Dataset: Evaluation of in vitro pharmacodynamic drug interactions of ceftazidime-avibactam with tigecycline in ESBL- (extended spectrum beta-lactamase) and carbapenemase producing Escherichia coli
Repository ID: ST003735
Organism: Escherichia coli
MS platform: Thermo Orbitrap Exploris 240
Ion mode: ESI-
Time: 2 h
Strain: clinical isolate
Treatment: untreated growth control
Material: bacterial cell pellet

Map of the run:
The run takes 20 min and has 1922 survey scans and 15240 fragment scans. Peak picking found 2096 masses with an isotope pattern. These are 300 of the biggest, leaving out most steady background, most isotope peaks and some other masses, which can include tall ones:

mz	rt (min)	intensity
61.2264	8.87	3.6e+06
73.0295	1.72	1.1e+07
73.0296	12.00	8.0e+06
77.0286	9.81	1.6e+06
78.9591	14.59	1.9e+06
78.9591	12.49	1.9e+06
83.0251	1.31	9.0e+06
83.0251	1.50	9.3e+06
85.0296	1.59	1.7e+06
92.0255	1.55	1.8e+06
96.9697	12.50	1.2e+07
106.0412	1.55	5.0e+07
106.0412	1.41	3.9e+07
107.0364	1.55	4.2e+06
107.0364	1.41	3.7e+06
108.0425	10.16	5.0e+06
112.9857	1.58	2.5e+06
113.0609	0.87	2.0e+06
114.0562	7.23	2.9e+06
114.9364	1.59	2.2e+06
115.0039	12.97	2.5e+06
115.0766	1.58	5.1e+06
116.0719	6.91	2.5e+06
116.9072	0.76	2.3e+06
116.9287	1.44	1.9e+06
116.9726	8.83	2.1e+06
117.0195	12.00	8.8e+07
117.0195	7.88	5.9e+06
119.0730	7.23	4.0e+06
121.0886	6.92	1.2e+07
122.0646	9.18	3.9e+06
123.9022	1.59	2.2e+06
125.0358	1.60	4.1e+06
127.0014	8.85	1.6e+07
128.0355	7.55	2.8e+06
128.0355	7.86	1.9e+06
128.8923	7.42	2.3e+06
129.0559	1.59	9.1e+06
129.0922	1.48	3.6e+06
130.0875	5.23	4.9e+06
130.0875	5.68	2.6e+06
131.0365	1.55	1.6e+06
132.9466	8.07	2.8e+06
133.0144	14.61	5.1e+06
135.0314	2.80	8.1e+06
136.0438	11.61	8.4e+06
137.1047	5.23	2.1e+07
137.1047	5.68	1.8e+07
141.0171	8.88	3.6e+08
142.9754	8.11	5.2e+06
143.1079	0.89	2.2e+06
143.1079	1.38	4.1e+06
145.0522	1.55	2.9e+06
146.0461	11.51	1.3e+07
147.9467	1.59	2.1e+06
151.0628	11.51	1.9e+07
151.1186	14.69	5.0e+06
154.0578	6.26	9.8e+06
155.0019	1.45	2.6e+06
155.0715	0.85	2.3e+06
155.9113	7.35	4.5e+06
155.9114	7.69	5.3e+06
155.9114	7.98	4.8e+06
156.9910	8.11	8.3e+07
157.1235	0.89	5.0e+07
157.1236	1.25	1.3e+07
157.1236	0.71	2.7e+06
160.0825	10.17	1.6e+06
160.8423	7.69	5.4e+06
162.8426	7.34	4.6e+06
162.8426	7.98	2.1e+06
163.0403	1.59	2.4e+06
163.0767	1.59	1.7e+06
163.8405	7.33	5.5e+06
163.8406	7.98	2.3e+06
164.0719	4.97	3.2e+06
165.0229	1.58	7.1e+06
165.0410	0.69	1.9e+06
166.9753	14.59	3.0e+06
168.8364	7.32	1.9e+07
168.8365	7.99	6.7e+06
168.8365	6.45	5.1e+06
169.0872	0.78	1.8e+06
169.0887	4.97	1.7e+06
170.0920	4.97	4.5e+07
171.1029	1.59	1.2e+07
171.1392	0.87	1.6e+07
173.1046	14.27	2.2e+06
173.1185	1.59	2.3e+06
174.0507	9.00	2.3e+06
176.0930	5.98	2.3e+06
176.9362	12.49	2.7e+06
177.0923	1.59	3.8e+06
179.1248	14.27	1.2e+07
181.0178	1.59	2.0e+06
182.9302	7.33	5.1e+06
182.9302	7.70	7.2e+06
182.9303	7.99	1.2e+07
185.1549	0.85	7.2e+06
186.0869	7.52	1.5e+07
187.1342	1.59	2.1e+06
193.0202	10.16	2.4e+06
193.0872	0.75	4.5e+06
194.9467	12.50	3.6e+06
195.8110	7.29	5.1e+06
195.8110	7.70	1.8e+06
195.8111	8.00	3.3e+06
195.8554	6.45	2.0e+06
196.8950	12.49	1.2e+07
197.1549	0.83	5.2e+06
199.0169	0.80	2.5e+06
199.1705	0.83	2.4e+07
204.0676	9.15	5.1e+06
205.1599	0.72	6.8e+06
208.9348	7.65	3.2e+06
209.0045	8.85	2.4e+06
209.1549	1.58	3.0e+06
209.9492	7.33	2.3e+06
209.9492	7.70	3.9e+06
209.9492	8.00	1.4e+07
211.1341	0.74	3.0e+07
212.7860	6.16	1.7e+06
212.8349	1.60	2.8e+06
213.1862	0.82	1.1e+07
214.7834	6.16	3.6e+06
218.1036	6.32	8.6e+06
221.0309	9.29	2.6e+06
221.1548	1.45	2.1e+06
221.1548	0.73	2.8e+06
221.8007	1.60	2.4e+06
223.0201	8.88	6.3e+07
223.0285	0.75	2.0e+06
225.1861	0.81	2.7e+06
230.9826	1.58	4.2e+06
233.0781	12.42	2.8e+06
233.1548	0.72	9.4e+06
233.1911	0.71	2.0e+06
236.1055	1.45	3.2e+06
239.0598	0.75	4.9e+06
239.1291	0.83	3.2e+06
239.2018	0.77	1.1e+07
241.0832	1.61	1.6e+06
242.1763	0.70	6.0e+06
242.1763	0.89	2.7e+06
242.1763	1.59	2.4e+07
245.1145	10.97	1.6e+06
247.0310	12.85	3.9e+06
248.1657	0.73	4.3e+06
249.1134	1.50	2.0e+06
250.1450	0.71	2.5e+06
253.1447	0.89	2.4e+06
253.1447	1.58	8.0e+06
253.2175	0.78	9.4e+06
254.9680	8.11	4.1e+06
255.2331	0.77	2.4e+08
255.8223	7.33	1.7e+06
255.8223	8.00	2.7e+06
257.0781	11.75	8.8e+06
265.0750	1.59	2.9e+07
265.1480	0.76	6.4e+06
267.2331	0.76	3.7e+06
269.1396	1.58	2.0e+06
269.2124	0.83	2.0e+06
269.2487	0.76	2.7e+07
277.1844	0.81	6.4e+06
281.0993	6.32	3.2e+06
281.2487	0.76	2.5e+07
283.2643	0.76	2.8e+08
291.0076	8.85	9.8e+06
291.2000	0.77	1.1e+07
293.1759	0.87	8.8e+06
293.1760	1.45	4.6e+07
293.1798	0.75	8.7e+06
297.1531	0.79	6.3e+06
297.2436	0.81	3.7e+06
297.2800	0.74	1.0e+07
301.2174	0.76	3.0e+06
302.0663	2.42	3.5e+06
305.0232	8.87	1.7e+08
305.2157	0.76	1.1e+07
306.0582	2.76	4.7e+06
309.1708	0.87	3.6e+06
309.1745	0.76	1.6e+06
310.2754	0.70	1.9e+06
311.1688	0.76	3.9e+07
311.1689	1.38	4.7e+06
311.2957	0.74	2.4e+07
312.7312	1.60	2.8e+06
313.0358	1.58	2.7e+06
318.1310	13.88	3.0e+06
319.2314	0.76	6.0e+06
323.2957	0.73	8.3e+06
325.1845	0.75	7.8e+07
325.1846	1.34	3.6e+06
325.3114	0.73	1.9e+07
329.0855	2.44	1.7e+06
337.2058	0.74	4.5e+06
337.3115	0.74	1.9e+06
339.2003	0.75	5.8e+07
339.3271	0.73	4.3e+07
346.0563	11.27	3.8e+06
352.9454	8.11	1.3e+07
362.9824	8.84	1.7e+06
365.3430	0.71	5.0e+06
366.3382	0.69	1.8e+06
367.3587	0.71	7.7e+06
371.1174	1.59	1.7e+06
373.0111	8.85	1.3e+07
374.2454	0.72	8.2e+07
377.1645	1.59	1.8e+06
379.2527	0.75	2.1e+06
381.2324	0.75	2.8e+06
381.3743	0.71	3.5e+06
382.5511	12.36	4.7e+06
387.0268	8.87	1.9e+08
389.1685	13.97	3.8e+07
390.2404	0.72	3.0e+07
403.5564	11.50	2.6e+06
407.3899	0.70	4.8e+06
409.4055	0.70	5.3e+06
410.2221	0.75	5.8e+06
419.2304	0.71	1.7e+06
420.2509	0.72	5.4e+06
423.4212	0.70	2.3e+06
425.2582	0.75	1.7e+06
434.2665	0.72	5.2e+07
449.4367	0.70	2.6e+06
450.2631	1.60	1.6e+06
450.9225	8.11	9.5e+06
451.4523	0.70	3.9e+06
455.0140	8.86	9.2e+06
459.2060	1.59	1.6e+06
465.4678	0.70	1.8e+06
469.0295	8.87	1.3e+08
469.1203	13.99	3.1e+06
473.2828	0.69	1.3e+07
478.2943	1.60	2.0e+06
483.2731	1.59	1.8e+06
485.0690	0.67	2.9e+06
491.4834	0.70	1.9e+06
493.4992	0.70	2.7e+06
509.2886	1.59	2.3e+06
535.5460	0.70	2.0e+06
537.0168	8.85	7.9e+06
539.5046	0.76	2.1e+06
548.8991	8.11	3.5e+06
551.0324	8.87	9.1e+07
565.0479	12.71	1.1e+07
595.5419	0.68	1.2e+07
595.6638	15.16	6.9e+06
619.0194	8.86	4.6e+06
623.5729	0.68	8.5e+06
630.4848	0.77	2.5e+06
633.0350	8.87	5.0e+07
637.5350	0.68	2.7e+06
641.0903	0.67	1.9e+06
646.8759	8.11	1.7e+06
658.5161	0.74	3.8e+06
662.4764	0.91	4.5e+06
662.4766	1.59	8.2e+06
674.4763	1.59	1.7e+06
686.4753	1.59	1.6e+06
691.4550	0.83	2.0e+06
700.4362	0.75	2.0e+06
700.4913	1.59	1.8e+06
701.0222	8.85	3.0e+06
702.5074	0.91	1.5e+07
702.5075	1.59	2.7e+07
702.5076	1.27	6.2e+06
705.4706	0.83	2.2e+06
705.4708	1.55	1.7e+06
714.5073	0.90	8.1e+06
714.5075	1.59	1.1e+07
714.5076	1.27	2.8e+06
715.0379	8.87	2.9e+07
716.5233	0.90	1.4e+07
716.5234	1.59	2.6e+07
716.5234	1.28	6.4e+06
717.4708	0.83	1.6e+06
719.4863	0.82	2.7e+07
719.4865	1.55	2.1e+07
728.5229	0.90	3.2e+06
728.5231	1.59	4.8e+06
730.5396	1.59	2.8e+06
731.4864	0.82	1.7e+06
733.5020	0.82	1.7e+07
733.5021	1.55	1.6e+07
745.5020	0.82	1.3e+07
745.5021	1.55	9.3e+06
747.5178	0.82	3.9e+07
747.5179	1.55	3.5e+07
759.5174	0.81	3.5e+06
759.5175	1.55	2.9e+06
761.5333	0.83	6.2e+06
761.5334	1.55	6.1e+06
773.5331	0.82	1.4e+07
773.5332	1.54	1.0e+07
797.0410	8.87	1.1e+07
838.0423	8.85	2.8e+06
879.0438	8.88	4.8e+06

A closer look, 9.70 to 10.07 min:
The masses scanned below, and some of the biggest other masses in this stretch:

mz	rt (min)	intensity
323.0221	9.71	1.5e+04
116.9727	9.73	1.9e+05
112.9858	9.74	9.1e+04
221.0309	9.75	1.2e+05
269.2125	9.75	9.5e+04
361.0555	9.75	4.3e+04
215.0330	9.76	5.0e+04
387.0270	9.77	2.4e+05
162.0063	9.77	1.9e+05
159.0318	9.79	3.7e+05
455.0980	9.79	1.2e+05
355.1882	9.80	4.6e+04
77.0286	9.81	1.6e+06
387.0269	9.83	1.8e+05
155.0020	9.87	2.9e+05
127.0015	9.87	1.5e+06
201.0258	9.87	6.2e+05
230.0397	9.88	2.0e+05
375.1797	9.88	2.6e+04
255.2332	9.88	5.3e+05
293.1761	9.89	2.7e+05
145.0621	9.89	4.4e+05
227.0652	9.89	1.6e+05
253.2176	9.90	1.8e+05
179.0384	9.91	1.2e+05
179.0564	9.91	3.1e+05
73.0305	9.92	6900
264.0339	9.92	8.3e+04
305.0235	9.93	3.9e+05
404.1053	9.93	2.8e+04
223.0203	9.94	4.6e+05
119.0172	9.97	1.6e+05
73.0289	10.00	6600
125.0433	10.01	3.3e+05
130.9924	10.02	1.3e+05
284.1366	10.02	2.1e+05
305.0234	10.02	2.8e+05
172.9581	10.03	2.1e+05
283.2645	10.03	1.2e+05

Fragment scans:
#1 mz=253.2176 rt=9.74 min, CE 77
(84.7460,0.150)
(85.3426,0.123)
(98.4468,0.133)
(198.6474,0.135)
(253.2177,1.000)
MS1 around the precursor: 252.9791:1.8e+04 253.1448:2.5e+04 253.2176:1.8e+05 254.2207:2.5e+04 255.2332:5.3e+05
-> Best ion formula, uncertain: C16H29O2-. A better scan would help confirm this.

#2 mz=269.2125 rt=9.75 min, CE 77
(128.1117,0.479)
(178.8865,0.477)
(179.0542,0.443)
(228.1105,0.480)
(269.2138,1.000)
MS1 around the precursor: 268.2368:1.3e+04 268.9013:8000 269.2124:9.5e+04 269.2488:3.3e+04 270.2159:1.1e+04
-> Best ion formula, uncertain: C16H29O3-. Some main peaks are unassigned, so the spectrum may be mixed.

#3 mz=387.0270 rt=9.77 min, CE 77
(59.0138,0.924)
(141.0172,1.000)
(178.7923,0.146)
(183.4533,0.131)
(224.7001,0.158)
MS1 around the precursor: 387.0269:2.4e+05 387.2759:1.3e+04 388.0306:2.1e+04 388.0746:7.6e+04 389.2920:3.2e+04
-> Probably not a sample metabolite as such: salt cluster ion, C10H15O10Na4-. A better scan would help confirm this.

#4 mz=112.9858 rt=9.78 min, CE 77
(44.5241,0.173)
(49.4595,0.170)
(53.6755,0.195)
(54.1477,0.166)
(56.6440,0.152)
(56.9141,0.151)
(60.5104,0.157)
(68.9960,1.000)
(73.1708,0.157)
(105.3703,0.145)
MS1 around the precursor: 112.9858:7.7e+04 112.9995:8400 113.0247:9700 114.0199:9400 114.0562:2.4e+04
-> Composition C2F3O2-; not identified further. A better scan would help confirm this. Some main peaks are unassigned, so the spectrum may be mixed.

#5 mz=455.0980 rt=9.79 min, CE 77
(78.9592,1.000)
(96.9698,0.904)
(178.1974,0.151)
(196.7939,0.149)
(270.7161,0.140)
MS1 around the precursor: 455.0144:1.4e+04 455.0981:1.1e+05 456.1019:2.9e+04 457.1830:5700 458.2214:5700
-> Best structure, with high confidence: flavin mononucleotide, Cc1cc2nc3c(O)nc(=O)nc-3n(CC(O)C(O)C(O)COP(=O)(O)O)c2cc1C (C17H21N4O9P, [M-H]-). Likely class: Pteridines and derivatives.
Ranked candidates for C17H21N4O9P [M-H]-: 0.97 flavin mononucleotide, Cc1cc2nc3c(O)nc(=O)nc-3n(CC(O)C(O)C(O)COP(=O)(O)O)c2cc1C; 0.03 other
Fragment ions: 78.9592: O3P- metaphosphate; 96.9698: H2O4P- dihydrogen phosphate

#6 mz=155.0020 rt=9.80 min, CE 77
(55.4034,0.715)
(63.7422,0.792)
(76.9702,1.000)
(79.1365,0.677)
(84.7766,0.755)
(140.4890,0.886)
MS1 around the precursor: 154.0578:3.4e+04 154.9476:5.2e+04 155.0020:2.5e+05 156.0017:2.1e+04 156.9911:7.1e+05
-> Best ion formula, uncertain: C3H7O5S-. A better scan would help confirm this.

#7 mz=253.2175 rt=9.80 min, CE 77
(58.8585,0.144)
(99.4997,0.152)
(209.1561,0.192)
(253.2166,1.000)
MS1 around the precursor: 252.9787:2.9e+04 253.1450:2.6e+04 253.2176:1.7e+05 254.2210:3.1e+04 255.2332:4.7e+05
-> Composition C16H29O2-; not identified further. A better scan would help confirm this.

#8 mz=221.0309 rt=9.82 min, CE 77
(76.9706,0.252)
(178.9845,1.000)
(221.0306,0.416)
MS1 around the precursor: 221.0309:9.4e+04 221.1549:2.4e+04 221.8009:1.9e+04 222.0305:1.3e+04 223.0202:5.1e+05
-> Likely inorganic or metal-containing ion.

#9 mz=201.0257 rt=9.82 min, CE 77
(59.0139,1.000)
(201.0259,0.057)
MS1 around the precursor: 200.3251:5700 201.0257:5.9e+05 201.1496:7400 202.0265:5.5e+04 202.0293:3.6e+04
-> Ranked ion formulas (unconfirmed): C5H13O4S2- 0.19.

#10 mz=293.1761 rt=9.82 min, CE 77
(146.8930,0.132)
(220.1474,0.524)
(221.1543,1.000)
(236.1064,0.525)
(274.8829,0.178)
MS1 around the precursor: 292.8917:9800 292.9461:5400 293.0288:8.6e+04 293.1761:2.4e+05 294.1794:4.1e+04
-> Ranked ion formulas (unconfirmed): C17H25O4- 0.88.

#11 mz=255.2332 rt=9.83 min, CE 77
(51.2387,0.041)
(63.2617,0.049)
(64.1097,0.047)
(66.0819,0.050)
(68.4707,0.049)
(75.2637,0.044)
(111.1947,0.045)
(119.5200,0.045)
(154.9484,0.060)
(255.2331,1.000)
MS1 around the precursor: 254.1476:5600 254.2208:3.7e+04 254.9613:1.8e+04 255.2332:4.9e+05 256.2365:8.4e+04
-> Composition C16H31O2-; not identified further. A better scan would help confirm this.

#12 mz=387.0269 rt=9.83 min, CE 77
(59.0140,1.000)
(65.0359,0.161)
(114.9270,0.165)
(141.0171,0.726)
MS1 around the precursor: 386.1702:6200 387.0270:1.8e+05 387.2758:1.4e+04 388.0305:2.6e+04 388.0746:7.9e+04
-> Probably not a sample metabolite as such: salt cluster ion, C10H15O10Na4-. A better scan would help confirm this.

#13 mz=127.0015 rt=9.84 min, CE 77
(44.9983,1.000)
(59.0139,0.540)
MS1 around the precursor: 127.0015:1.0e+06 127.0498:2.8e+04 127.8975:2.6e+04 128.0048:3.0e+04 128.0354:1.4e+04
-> Probably not a sample metabolite as such: salt cluster ion, C3H4O4Na-. A better scan would help confirm this.

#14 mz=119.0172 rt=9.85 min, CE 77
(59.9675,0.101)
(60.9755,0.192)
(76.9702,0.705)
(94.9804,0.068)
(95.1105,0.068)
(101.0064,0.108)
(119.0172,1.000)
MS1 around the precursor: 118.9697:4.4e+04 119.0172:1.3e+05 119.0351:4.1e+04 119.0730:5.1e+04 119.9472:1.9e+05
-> Best ion formula, uncertain: C4H7O2S-. The spectrum may be mixed.
Fragment ions: 60.9755: CHOS- (loss of C3H6O); 76.9702: CHO2S- (loss of C3H6); 101.0064: C4H5OS- (loss of H2O); 119.0172: C4H7O2S- precursor

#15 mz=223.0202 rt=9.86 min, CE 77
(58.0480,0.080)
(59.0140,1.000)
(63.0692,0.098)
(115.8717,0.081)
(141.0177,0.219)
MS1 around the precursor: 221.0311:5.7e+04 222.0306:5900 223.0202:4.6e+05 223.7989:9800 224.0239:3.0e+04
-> Probably not a sample metabolite as such: salt cluster ion, C6H9O6Na2-.

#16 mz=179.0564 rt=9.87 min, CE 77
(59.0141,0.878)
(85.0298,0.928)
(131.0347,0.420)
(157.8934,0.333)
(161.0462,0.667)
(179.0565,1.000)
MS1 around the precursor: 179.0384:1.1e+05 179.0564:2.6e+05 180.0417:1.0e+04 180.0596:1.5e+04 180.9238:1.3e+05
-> Likely formula C6H12O6 ([M-H]-, ion C6H11O6-).
Ranked candidates for C6H12O6 [M-H]-: 0.17 3-deoxy-arabino-hexonic acid, O=C(O)C(O)CC(O)C(O)CO; 0.05 myo-Inositol, OC1C(O)C(O)C(O)C(O)C1O; 0.78 other
Fragment ions: 59.0141: C2H3O2-; 85.0298: C4H5O2- (loss of C2H6O4); 131.0347: C5H7O4- (loss of CH4O2); 161.0462: C6H9O5- (loss of H2O); 179.0565: C6H11O6- precursor

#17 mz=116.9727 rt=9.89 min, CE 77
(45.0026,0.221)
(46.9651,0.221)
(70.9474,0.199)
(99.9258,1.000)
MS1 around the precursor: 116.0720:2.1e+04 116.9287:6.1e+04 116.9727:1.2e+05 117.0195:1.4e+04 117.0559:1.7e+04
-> Likely inorganic or metal-containing ion.

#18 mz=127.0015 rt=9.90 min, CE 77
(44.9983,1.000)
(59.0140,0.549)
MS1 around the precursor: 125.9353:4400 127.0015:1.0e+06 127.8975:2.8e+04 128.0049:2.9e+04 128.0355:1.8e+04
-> Probably not a sample metabolite as such: salt cluster ion, C3H4O4Na-.

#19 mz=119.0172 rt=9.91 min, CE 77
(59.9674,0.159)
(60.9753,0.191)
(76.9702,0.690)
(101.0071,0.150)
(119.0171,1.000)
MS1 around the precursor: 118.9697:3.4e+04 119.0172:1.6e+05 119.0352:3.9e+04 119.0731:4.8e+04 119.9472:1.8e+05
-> Best ion formula, uncertain: C4H7O2S-. Likely class: Sulfonyls.
Fragment ions: 60.9753: CHOS- (loss of C3H6O); 76.9702: CHO2S- (loss of C3H6); 101.0071: C4H5OS- (loss of H2O); 119.0171: C4H7O2S- precursor

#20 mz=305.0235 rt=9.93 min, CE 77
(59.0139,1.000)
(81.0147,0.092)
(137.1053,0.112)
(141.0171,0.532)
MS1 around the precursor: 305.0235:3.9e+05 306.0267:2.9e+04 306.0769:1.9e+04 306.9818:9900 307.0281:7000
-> Probably not a sample metabolite as such: salt cluster ion, C8H12O8Na3-. A better scan would help confirm this.

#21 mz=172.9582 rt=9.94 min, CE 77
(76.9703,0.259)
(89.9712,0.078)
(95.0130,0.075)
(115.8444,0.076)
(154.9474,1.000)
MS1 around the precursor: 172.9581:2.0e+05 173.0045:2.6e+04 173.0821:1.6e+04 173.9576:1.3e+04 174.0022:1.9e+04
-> Likely inorganic or metal-containing ion.

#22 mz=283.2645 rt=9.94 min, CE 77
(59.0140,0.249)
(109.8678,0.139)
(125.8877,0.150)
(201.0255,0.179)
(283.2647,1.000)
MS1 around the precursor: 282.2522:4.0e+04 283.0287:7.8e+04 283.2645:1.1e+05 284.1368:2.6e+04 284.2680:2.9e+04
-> Likely formula C18H36O2 ([M-H]-, ion C18H35O2-).

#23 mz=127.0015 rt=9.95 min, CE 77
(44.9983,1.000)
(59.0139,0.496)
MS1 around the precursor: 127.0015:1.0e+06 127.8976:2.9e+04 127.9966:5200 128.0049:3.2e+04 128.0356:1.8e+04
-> Probably not a sample metabolite as such: salt cluster ion, C3H4O4Na-.

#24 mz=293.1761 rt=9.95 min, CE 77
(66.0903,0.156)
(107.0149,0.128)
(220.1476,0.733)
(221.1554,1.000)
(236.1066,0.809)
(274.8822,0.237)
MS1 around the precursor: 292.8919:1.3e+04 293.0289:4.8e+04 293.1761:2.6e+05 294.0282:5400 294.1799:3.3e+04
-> Ranked ion formulas (unconfirmed): C17H25O4- 0.86.

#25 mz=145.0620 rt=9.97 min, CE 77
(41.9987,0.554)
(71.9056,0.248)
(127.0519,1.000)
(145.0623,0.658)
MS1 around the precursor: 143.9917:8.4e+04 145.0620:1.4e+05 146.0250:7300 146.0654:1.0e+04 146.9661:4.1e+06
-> Likely formula C5H10N2O3 ([M-H]-, ion C5H9N2O3-).
Ranked candidates for C5H10N2O3 [M-H]-: 0.13 Glutamine, NC(=O)CCC(N)C(=O)O; 0.87 other
Fragment ions: 41.9987: CNO-; 127.0519: C5H7N2O2- (loss of H2O); 145.0623: C5H9N2O3- precursor

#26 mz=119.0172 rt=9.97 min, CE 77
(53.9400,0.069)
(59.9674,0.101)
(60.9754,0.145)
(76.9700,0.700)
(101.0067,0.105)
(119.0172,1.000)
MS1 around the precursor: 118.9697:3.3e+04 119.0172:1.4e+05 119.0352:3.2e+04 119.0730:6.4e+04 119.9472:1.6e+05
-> Best ion formula, uncertain: C4H7O2S-. Likely class: Sulfonyls. The spectrum may be mixed.
Fragment ions: 60.9754: CHOS- (loss of C3H6O); 76.9700: CHO2S- (loss of C3H6); 101.0067: C4H5OS- (loss of H2O); 119.0172: C4H7O2S- precursor

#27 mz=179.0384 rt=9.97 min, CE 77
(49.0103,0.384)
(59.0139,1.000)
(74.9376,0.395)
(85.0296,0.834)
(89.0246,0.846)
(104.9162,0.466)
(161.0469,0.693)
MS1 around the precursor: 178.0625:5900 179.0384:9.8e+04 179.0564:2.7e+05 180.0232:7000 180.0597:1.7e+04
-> Best ion formula, uncertain: C6H11O4S-. A better scan would help confirm this. The spectrum may be mixed.
Fragment ions: 59.0139: C2H3O2-; 85.0296: C4H5O2- (loss of C2H6O2S); 89.0246: C3H5O3- (loss of C3H6OS)

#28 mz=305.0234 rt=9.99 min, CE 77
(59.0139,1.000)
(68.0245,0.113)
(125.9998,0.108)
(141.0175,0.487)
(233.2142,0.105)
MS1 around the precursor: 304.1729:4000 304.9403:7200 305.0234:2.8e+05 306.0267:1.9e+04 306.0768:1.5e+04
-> Probably not a sample metabolite as such: salt cluster ion, C8H12O8Na3-. A better scan would help confirm this.

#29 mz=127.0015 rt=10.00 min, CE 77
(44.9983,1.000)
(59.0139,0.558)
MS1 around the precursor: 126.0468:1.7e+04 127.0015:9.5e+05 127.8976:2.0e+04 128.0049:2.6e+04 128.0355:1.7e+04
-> Probably not a sample metabolite as such: salt cluster ion, C3H4O4Na-. A better scan would help confirm this.

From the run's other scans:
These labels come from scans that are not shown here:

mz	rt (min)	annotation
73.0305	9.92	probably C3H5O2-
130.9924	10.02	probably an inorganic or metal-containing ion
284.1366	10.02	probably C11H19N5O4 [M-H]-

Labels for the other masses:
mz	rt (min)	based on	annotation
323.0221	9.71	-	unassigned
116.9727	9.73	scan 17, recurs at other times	probably an inorganic or metal-containing ion (perhaps background, or a peak's tail)
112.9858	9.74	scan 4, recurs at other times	probably C2F3O2- (the spectrum may be mixed) (perhaps background, or a peak's tail)
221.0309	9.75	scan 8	probably an inorganic or metal-containing ion
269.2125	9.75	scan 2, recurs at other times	tentatively C16H29O3- (the spectrum may be mixed) (perhaps background, or a peak's tail)
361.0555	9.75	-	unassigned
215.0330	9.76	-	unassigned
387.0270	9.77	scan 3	probably a salt cluster ion
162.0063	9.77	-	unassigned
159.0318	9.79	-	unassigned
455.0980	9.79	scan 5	flavin mononucleotide, C17H21N4O9P [M-H]-
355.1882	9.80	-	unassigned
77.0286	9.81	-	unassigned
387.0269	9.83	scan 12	probably a salt cluster ion
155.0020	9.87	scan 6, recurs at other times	tentatively C3H7O5S- (perhaps background, or a peak's tail)
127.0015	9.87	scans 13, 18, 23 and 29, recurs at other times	probably a salt cluster ion (perhaps background, or a peak's tail)
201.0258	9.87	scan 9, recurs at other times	unassigned (perhaps background, or a peak's tail)
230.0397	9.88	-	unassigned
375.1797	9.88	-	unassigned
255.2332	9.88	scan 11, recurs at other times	probably C16H31O2- (perhaps background, or a peak's tail)
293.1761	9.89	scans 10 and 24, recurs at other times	unassigned (perhaps background, or a peak's tail)
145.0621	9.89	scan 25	probably C5H10N2O3 [M-H]-
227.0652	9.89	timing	probably [M-H+CH3COONa]- of the molecule that gives 145.0621 (C5H10N2O3)
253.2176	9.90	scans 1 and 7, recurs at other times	tentatively C16H29O2- (perhaps background, or a peak's tail)
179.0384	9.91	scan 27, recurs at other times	tentatively C6H11O4S- (the spectrum may be mixed) (perhaps background, or a peak's tail)
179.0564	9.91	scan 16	probably C6H12O6 [M-H]-
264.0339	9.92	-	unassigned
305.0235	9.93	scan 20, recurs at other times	probably a salt cluster ion (perhaps background, or a peak's tail)
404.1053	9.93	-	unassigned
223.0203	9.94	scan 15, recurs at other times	probably a salt cluster ion (perhaps background, or a peak's tail)
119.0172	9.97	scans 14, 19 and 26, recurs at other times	tentatively C4H7O2S- (the spectrum may be mixed) (perhaps background, or a peak's tail)
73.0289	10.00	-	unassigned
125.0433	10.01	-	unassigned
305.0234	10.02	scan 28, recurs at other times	probably a salt cluster ion (perhaps background, or a peak's tail)
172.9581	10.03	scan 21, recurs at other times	probably an inorganic or metal-containing ion (perhaps background, or a peak's tail)
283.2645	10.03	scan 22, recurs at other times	probably C18H36O2 [M-H]- (perhaps background, or a peak's tail)

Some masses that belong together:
- At 9.89 min, 2 masses probably come from one molecule, C5H10N2O3: 145.0621 [M-H]- and 227.0652 [M-H+CH3COONa]-.